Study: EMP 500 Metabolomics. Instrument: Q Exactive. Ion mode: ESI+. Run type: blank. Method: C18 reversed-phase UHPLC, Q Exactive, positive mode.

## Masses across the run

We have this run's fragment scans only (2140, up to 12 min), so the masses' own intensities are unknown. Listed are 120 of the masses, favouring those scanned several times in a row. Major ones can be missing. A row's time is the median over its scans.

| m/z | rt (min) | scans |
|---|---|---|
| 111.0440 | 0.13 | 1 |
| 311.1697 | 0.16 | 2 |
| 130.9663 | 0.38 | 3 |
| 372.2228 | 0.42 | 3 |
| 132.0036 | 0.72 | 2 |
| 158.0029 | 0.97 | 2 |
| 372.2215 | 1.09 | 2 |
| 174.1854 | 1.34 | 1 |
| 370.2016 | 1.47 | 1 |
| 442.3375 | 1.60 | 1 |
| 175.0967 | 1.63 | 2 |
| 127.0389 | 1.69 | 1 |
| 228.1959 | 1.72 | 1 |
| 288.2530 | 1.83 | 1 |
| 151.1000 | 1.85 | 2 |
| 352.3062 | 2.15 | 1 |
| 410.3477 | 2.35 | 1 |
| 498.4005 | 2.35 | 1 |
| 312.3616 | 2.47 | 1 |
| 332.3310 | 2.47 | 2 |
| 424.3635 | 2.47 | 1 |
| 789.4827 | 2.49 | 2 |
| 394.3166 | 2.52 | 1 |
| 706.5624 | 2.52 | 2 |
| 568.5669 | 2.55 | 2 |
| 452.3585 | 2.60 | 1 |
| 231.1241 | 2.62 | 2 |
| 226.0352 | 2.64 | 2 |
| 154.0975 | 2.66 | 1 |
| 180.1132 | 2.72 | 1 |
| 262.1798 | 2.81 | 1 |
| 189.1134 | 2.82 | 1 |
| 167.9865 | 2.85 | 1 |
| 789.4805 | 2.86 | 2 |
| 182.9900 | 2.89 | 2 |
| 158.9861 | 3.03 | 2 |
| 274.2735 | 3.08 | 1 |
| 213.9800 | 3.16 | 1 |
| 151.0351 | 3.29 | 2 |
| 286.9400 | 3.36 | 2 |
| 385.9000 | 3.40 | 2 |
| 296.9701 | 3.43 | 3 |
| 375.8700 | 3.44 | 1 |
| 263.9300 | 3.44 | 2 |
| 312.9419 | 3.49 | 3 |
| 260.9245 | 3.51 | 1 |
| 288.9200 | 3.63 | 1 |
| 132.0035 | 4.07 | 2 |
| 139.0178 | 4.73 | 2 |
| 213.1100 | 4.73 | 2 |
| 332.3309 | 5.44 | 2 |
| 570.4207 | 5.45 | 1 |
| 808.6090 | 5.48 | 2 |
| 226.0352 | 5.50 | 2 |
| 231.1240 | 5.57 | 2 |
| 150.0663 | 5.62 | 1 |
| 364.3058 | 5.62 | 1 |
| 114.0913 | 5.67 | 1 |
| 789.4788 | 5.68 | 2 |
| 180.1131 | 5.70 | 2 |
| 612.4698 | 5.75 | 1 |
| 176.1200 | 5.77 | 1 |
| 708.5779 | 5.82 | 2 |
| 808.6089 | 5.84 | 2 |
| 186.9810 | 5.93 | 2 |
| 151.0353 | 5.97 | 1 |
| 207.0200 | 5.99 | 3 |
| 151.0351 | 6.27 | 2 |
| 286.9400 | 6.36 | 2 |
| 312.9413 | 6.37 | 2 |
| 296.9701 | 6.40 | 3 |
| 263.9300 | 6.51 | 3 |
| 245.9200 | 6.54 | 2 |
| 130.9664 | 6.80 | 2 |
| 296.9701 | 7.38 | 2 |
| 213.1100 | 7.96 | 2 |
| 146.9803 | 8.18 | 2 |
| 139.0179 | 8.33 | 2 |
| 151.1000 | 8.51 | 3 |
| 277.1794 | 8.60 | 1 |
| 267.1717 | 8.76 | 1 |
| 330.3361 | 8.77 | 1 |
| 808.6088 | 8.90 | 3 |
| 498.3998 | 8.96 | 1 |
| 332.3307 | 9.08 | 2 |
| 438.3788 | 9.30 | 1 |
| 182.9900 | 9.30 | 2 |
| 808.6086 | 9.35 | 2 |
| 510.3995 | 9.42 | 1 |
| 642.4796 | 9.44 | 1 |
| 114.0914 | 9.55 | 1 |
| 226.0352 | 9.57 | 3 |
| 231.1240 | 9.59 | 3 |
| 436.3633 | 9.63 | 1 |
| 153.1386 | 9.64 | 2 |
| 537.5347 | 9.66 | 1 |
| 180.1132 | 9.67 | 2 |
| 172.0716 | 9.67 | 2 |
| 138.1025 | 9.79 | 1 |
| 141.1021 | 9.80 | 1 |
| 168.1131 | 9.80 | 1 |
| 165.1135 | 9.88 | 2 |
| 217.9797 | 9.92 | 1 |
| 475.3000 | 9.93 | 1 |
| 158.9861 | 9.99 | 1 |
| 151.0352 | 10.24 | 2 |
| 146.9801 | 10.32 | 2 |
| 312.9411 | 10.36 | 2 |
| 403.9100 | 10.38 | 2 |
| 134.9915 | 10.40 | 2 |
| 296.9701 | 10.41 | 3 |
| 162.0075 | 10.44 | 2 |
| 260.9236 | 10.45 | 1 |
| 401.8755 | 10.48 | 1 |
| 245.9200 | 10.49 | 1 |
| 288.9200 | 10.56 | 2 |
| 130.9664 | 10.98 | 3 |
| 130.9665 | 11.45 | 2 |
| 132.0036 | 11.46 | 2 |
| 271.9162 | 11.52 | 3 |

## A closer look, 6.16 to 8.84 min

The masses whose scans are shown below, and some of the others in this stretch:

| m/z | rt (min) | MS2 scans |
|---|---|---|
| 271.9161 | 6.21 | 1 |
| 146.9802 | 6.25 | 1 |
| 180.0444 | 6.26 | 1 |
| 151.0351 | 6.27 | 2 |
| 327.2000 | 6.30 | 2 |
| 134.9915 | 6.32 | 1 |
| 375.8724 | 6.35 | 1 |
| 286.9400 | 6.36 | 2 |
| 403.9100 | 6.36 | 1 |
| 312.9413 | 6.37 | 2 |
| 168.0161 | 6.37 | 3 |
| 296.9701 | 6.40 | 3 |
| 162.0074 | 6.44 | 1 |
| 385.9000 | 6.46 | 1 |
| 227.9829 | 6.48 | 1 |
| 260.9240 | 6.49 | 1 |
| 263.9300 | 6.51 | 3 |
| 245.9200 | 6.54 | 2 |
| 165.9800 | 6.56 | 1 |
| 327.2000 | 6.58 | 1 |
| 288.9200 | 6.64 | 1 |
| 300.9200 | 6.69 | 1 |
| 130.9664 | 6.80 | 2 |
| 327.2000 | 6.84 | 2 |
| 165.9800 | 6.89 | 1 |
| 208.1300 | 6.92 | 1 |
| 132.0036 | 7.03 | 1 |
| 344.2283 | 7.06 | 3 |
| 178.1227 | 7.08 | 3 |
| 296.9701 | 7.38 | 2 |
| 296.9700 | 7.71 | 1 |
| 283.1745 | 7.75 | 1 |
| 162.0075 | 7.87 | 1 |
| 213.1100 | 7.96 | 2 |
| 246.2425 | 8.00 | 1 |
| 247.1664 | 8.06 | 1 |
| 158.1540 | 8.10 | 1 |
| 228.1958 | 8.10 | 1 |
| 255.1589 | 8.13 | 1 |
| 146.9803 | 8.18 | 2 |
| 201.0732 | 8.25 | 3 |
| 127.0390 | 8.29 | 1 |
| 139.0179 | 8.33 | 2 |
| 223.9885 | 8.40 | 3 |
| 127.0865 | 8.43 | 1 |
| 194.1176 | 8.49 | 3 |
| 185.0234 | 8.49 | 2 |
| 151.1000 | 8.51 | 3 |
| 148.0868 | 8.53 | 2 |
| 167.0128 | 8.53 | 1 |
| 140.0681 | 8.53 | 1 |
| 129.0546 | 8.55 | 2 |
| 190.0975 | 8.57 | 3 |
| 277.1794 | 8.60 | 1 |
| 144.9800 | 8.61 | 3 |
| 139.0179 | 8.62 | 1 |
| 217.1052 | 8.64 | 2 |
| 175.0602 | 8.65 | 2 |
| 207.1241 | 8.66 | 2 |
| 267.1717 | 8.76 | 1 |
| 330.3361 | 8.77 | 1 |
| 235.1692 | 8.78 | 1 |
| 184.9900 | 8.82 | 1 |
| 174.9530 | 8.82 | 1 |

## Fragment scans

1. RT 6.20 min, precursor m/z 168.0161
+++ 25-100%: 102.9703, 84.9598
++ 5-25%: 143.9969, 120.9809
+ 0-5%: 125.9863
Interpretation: Likely inorganic or metal-containing ion. Estimated probability 0.80.

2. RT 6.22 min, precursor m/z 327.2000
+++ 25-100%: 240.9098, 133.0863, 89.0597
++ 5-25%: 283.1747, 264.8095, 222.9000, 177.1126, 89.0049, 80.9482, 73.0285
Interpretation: [M+H]+ of C14H30O8: heptaethylene glycol, OCCOCCOCCOCCOCCOCCOCCO. Estimated probability 0.96. Likely class: Organooxygen compounds.
Possible structures for C14H30O8 [M+H]+ (probability): 0.96 heptaethylene glycol, OCCOCCOCCOCCOCCOCCOCCO; 0.04 something else
Fragment ions: m/z 283.1747 C12H27O7+ (C2H4O lost); m/z 177.1126 C8H17O4+ from *CCOCCOCCOCCO; m/z 133.0863 C6H13O3+ from *CCOCCOCCO; m/z 89.0597 C4H9O2+ from *CCOCCO; m/z 73.0285 C3H5O2+

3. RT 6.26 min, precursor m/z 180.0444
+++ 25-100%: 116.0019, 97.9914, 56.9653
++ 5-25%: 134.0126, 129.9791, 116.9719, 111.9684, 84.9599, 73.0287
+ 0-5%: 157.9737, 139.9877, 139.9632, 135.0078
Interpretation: Reads as calcium adduct ion (CaC6H10N3O+). Estimated probability 0.52.

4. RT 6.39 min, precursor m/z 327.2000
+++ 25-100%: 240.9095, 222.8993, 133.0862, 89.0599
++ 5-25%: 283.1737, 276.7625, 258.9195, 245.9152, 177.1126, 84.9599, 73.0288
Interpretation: [M+H]+ of C14H30O8: heptaethylene glycol, OCCOCCOCCOCCOCCOCCOCCO. Estimated probability 0.92.
Possible structures for C14H30O8 [M+H]+ (probability): 0.92 heptaethylene glycol, OCCOCCOCCOCCOCCOCCOCCO; 0.08 something else
Fragment ions: m/z 283.1737 C12H27O7+ (C2H4O lost); m/z 177.1126 C8H17O4+ from *CCOCCOCCOCCO; m/z 133.0862 C6H13O3+ from *CCOCCOCCO; m/z 89.0599 C4H9O2+ from *CCOCCO; m/z 73.0288 C3H5O2+

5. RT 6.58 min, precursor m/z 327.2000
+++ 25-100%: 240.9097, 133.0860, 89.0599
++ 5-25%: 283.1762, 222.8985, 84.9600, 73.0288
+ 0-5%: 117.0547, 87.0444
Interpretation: [M+H]+ of C14H30O8: heptaethylene glycol, OCCOCCOCCOCCOCCOCCOCCO. Estimated probability 0.96.
Possible structures for C14H30O8 [M+H]+ (probability): 0.96 heptaethylene glycol, OCCOCCOCCOCCOCCOCCOCCO; 0.04 something else
Fragment ions: m/z 283.1762 C12H27O7+ (C2H4O lost); m/z 133.0860 C6H13O3+ from *CCOCCOCCO; m/z 117.0547 C5H9O3+; m/z 89.0599 C4H9O2+ from *CCOCCO; m/z 87.0444 C4H7O2+; m/z 73.0288 C3H5O2+

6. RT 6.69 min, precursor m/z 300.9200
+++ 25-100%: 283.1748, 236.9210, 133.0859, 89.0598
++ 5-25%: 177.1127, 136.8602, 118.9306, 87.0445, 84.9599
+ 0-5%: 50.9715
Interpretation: Small ions: 89.0598 C4H9O2+, 87.0445 C4H7O2+.

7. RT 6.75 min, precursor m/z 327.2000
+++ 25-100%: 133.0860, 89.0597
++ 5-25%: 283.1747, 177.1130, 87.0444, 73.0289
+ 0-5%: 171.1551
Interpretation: [M+H]+ of C14H30O8: heptaethylene glycol, OCCOCCOCCOCCOCCOCCOCCO. Estimated probability 0.99. Likely class: Organooxygen compounds.
Possible structures for C14H30O8 [M+H]+ (probability): 0.99 heptaethylene glycol, OCCOCCOCCOCCOCCOCCOCCO; 0.01 something else
Fragment ions: m/z 283.1747 C12H27O7+ (C2H4O lost); m/z 177.1130 C8H17O4+ from *CCOCCOCCOCCO; m/z 133.0860 C6H13O3+ from *CCOCCOCCO; m/z 89.0597 C4H9O2+ from *CCOCCO; m/z 87.0444 C4H7O2+; m/z 73.0289 C3H5O2+

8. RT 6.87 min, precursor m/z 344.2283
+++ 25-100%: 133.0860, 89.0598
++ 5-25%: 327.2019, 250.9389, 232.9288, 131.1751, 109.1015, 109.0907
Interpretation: [M+NH4]+ of C14H30O8: heptaethylene glycol, OCCOCCOCCOCCOCCOCCOCCO. Estimated probability 0.92. Likely class: Organooxygen compounds.
Possible structures for C14H30O8 [M+NH4]+ (probability): 0.92 heptaethylene glycol, OCCOCCOCCOCCOCCOCCOCCO; 0.08 something else
Fragment ions: m/z 327.2019 C14H31O8+ (NH3 lost); m/z 133.0860 C6H13O3+ from *CCOCCOCCO; m/z 109.1015 C8H13+; m/z 89.0598 C4H9O2+ from *CCOCCO

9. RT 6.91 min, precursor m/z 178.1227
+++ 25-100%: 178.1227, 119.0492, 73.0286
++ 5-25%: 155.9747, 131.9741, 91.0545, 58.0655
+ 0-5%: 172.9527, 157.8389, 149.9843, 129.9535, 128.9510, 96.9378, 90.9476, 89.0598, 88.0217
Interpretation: Ion formula C11H16NO+; adduct and structure open. Estimated probability 1.00.
Possible structures for C11H16NO [M]+ (probability): 0.22 trimethyl(phenacyl)azanium, C[N+](C)(C)CC(=O)c1ccccc1; 0.14 (2-formylphenyl)methyl-trimethylazanium, C[N+](C)(C)Cc1ccccc1C=O; 0.10 (3-formylphenyl)methyl-trimethylazanium, C[N+](C)(C)Cc1cccc(C=O)c1; 0.03 (4-formylphenyl)methyl-trimethylazanium, C[N+](C)(C)Cc1ccc(C=O)cc1; 0.51 something else
Fragment ions: m/z 178.1227 C11H16NO+ precursor; m/z 119.0492 C8H7O+ (C3H9N lost); m/z 91.0545 C7H7+ (C4H9NO lost); m/z 58.0655 C3H8N+ (C8H8O lost)

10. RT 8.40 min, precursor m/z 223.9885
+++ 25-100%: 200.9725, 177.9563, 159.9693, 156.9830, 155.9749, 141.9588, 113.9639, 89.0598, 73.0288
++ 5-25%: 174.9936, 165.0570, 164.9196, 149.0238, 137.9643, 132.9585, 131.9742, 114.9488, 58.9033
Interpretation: Likely inorganic or metal-containing ion. Estimated probability 0.80.

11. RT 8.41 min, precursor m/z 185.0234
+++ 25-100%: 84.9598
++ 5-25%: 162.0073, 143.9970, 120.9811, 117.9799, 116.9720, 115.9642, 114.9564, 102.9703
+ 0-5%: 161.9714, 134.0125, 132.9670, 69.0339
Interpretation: Likely inorganic or metal-containing ion. Estimated probability 0.80.

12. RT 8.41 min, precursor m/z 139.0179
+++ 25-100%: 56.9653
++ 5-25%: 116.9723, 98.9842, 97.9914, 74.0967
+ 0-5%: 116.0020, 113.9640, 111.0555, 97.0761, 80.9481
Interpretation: Likely inorganic or metal-containing ion. Estimated probability 0.80.

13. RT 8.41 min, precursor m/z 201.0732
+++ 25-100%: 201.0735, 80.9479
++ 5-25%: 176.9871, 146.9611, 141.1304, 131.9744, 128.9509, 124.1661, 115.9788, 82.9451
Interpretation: Likely inorganic or metal-containing ion. This scan alone may not settle the call. Estimated probability 0.78.

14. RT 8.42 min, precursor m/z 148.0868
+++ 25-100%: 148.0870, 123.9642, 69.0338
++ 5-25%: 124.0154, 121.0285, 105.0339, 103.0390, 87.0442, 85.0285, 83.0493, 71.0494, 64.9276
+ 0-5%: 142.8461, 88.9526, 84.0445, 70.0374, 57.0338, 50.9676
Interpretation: Tentative composition C8H10N3+. This spectrum alone may not be enough to confirm it. Some main peaks are unassigned, so the spectrum may be mixed.

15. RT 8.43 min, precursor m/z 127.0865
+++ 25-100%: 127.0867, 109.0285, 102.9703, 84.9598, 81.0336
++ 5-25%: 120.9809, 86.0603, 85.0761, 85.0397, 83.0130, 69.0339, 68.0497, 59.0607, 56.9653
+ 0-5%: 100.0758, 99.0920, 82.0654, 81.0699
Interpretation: Likely formula C6H10N2O ([M+H]+, ion C6H11N2O+).

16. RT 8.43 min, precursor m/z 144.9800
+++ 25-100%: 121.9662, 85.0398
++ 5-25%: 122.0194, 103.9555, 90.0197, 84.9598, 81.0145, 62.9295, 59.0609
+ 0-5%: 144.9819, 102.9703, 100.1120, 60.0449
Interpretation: Mass differences fit C2H4O2 to 84.9598.

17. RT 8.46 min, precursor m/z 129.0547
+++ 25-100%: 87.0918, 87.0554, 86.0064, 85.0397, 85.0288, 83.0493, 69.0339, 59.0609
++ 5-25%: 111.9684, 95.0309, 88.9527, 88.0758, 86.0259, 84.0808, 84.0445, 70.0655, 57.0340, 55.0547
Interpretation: Mass differences fit CH2O2 to 83.0493, C2H4O2 to 69.0339, C2H2O3 to 55.0547. Small ions: 87.0554 C3H7N2O+, 85.0397 C3H5N2O+, 85.0288 C4H5O2+, 84.0445 C4H6NO+, 69.0339 C4H5O+, 59.0609 C2H7N2+, 57.0340 C3H5O+, 55.0547 C4H7+.

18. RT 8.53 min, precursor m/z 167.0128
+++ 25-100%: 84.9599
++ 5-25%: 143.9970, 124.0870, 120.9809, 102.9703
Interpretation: Likely inorganic or metal-containing ion. Estimated probability 0.80.

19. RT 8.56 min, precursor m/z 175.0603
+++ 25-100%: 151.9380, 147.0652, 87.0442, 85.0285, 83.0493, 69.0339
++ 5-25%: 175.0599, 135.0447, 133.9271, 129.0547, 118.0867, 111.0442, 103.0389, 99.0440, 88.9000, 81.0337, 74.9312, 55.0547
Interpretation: Likely formula C7H10O5 ([M+H]+, ion C7H11O5+). Estimated probability 0.71.
Possible structures (probability): 0.24 O=COC1COC2C(O)COC12 as [M+H]+; 0.06 [2-(3,4-dihydroxyoxolan-2-yl)-2-hydroxyethyl] formate, O=COCC(O)C1OCC(O)C1O as [M+H-H2O]+; 0.06 3,5,10,11-tetraoxatricyclo[6.2.1.02,6]undecan-7-ol, OC1C2COC(O2)C2OCOC12 as [M+H]+; 0.64 something else
Fragment ions: m/z 175.0599 C7H11O5+ precursor; m/z 147.0652 C6H11O4+ (CO lost); m/z 129.0547 C6H9O3+ (CH2O2 lost); m/z 111.0442 C6H7O2+ (CH2O2 + H2O lost); m/z 103.0389 C4H7O3+ (C3H4O2 lost); m/z 99.0440 C5H7O2+ (C2H4O3 lost); m/z 87.0442 C4H7O2+ (C3H4O3 lost); m/z 85.0285 C4H5O2+ (C3H6O3 lost); m/z 83.0493 C5H7O+ (C2H4O4 lost); m/z 81.0337 C5H5O+ (C2H6O4 lost); m/z 69.0339 C4H5O+ (C3H6O4 lost); m/z 55.0547 C4H7+ (C3H4O5 lost)

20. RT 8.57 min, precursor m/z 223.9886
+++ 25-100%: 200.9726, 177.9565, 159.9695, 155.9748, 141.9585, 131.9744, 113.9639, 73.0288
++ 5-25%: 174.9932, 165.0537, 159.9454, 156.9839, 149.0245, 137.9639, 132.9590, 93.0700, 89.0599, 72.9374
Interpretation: Likely inorganic or metal-containing ion. Estimated probability 0.80.

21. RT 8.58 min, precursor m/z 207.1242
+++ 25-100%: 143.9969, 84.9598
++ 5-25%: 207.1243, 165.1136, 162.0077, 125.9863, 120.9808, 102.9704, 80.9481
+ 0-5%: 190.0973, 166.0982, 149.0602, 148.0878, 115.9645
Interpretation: Tentative composition C10H15N4O+. Another ion of the same compound would help confirm this. Some main peaks are unassigned, so the spectrum may be mixed.

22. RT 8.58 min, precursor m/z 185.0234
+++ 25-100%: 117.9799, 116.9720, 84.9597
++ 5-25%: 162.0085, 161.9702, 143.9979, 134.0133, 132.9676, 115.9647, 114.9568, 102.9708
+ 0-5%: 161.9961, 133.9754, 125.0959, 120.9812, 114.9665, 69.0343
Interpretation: Likely inorganic or metal-containing ion. Estimated probability 0.80.

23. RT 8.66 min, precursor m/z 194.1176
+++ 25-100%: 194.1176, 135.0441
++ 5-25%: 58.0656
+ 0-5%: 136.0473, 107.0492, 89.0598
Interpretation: [M]+ of C11H16NO2; best candidate, uncertain: (4-carboxyphenyl)methyl-trimethylazanium, C[N+](C)(C)Cc1ccc(C(=O)O)cc1. Estimated probability 0.58.
Possible structures for C11H16NO2 [M]+ (probability): 0.58 (4-carboxyphenyl)methyl-trimethylazanium, C[N+](C)(C)Cc1ccc(C(=O)O)cc1; 0.06 (3-carboxyphenyl)methyl-trimethylazanium, C[N+](C)(C)Cc1cccc(C(=O)O)c1; 0.36 something else
Fragment ions: m/z 194.1176 C11H16NO2+ precursor; m/z 135.0441 C8H7O2+ (C3H9N lost); m/z 107.0492 C7H7O+ (C4H9NO lost); m/z 58.0656 C3H8N+ (C8H8O2 lost)

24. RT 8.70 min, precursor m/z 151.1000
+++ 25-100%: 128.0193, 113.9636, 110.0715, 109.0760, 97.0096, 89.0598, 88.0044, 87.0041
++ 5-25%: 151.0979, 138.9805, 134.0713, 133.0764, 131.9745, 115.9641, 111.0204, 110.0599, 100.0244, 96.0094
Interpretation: Not annotated.

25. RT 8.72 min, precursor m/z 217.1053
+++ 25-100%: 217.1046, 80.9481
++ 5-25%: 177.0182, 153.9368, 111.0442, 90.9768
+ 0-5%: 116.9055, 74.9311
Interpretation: Likely inorganic or metal-containing ion. Estimated probability 0.80.

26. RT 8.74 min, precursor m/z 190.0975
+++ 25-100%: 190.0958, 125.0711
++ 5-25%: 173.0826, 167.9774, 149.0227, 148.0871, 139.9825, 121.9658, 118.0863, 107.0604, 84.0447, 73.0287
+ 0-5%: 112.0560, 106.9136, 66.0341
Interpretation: Ranked ion formulas (unconfirmed): C10H12N3O+, score 0.16. Mass differences fit C2H2O to 148.0871. Small ions: 107.0604 C6H7N2+, 84.0447 C4H6NO+, 66.0341 C4H4N+.

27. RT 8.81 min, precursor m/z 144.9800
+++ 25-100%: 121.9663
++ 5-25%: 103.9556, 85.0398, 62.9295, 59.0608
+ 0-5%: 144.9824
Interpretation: Not annotated.

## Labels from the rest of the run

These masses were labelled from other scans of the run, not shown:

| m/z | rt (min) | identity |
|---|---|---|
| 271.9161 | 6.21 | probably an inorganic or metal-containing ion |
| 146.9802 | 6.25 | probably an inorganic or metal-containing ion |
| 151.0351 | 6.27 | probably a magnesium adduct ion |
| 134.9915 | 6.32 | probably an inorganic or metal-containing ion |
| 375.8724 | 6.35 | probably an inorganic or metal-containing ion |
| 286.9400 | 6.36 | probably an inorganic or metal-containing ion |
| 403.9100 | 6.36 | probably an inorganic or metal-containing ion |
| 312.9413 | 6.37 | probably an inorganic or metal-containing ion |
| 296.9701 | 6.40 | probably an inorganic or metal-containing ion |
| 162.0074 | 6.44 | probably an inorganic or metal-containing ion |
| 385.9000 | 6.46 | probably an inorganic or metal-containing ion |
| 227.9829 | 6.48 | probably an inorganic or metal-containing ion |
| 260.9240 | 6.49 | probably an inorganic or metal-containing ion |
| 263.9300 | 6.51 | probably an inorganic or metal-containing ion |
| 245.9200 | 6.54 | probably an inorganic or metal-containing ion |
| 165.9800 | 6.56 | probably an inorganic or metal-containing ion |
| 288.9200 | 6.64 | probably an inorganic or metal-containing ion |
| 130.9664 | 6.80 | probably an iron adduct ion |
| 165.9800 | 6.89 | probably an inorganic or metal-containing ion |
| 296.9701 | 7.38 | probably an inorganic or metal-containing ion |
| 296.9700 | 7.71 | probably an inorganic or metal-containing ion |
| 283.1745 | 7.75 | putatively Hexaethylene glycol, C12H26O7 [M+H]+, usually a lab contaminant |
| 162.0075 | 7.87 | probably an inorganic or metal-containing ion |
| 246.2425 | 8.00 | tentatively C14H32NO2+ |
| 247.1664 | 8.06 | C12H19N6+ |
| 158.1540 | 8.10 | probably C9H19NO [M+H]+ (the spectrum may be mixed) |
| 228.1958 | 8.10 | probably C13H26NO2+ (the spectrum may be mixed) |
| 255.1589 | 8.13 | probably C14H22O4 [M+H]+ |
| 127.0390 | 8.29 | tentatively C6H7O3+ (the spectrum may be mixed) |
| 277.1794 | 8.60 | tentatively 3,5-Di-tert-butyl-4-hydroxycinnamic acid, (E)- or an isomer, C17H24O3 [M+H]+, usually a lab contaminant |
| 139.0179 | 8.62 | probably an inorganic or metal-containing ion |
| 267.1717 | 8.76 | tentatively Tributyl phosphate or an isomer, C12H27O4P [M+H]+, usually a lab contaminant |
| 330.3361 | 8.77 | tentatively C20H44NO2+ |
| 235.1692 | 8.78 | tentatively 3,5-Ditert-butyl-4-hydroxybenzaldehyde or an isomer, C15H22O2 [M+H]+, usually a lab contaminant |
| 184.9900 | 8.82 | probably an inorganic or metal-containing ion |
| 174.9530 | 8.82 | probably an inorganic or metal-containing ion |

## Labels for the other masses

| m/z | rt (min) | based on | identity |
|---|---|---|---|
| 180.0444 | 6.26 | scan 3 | probably a calcium adduct ion |
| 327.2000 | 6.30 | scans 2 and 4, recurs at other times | heptaethylene glycol, C14H30O8 [M+H]+, usually a lab contaminant (perhaps background, or a peak's tail) |
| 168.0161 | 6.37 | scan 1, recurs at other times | probably an inorganic or metal-containing ion (perhaps background, or a peak's tail) |
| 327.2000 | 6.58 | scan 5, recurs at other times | heptaethylene glycol, C14H30O8 [M+H]+, usually a lab contaminant (perhaps background, or a peak's tail) |
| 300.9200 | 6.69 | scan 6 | unknown |
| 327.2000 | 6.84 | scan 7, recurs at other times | heptaethylene glycol, C14H30O8 [M+H]+, usually a lab contaminant (perhaps background, or a peak's tail) |
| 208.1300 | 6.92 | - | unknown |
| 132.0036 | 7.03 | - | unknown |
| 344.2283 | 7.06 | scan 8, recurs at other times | heptaethylene glycol, C14H30O8 [M+NH4]+, usually a lab contaminant (perhaps background, or a peak's tail) |
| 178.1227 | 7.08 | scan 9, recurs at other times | C11H16NO+ (perhaps background, or a peak's tail) |
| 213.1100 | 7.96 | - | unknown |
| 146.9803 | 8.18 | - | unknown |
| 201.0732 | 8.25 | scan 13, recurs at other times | probably an inorganic or metal-containing ion (perhaps background, or a peak's tail) |
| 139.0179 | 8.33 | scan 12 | probably an inorganic or metal-containing ion |
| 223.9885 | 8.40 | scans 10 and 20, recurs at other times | probably an inorganic or metal-containing ion (perhaps background, or a peak's tail) |
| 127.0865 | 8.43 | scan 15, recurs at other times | probably C6H10N2O [M+H]+ (perhaps background, or a peak's tail) |
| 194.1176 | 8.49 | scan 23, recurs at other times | tentatively (4-carboxyphenyl)methyl-trimethylazanium, C11H16NO2 [M]+, usually a lab contaminant (perhaps background, or a peak's tail) |
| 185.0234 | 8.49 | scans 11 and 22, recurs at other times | probably an inorganic or metal-containing ion (perhaps background, or a peak's tail) |
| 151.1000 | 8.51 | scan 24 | unknown |
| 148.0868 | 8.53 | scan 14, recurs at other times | tentatively C8H10N3+ (the spectrum may be mixed) (perhaps background, or a peak's tail) |
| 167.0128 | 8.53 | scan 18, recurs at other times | probably an inorganic or metal-containing ion (perhaps background, or a peak's tail) |
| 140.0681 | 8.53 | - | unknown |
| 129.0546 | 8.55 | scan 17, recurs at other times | unknown (perhaps background, or a peak's tail) |
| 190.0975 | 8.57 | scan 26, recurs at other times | unknown (perhaps background, or a peak's tail) |
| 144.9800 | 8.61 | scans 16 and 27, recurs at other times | unknown (perhaps background, or a peak's tail) |
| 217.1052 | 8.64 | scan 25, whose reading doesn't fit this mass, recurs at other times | unknown (perhaps background, or a peak's tail) |
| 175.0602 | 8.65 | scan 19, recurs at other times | probably C7H10O5 [M+H]+ (perhaps background, or a peak's tail) |
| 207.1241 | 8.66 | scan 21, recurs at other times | tentatively C10H15N4O+ (the spectrum may be mixed) (perhaps background, or a peak's tail) |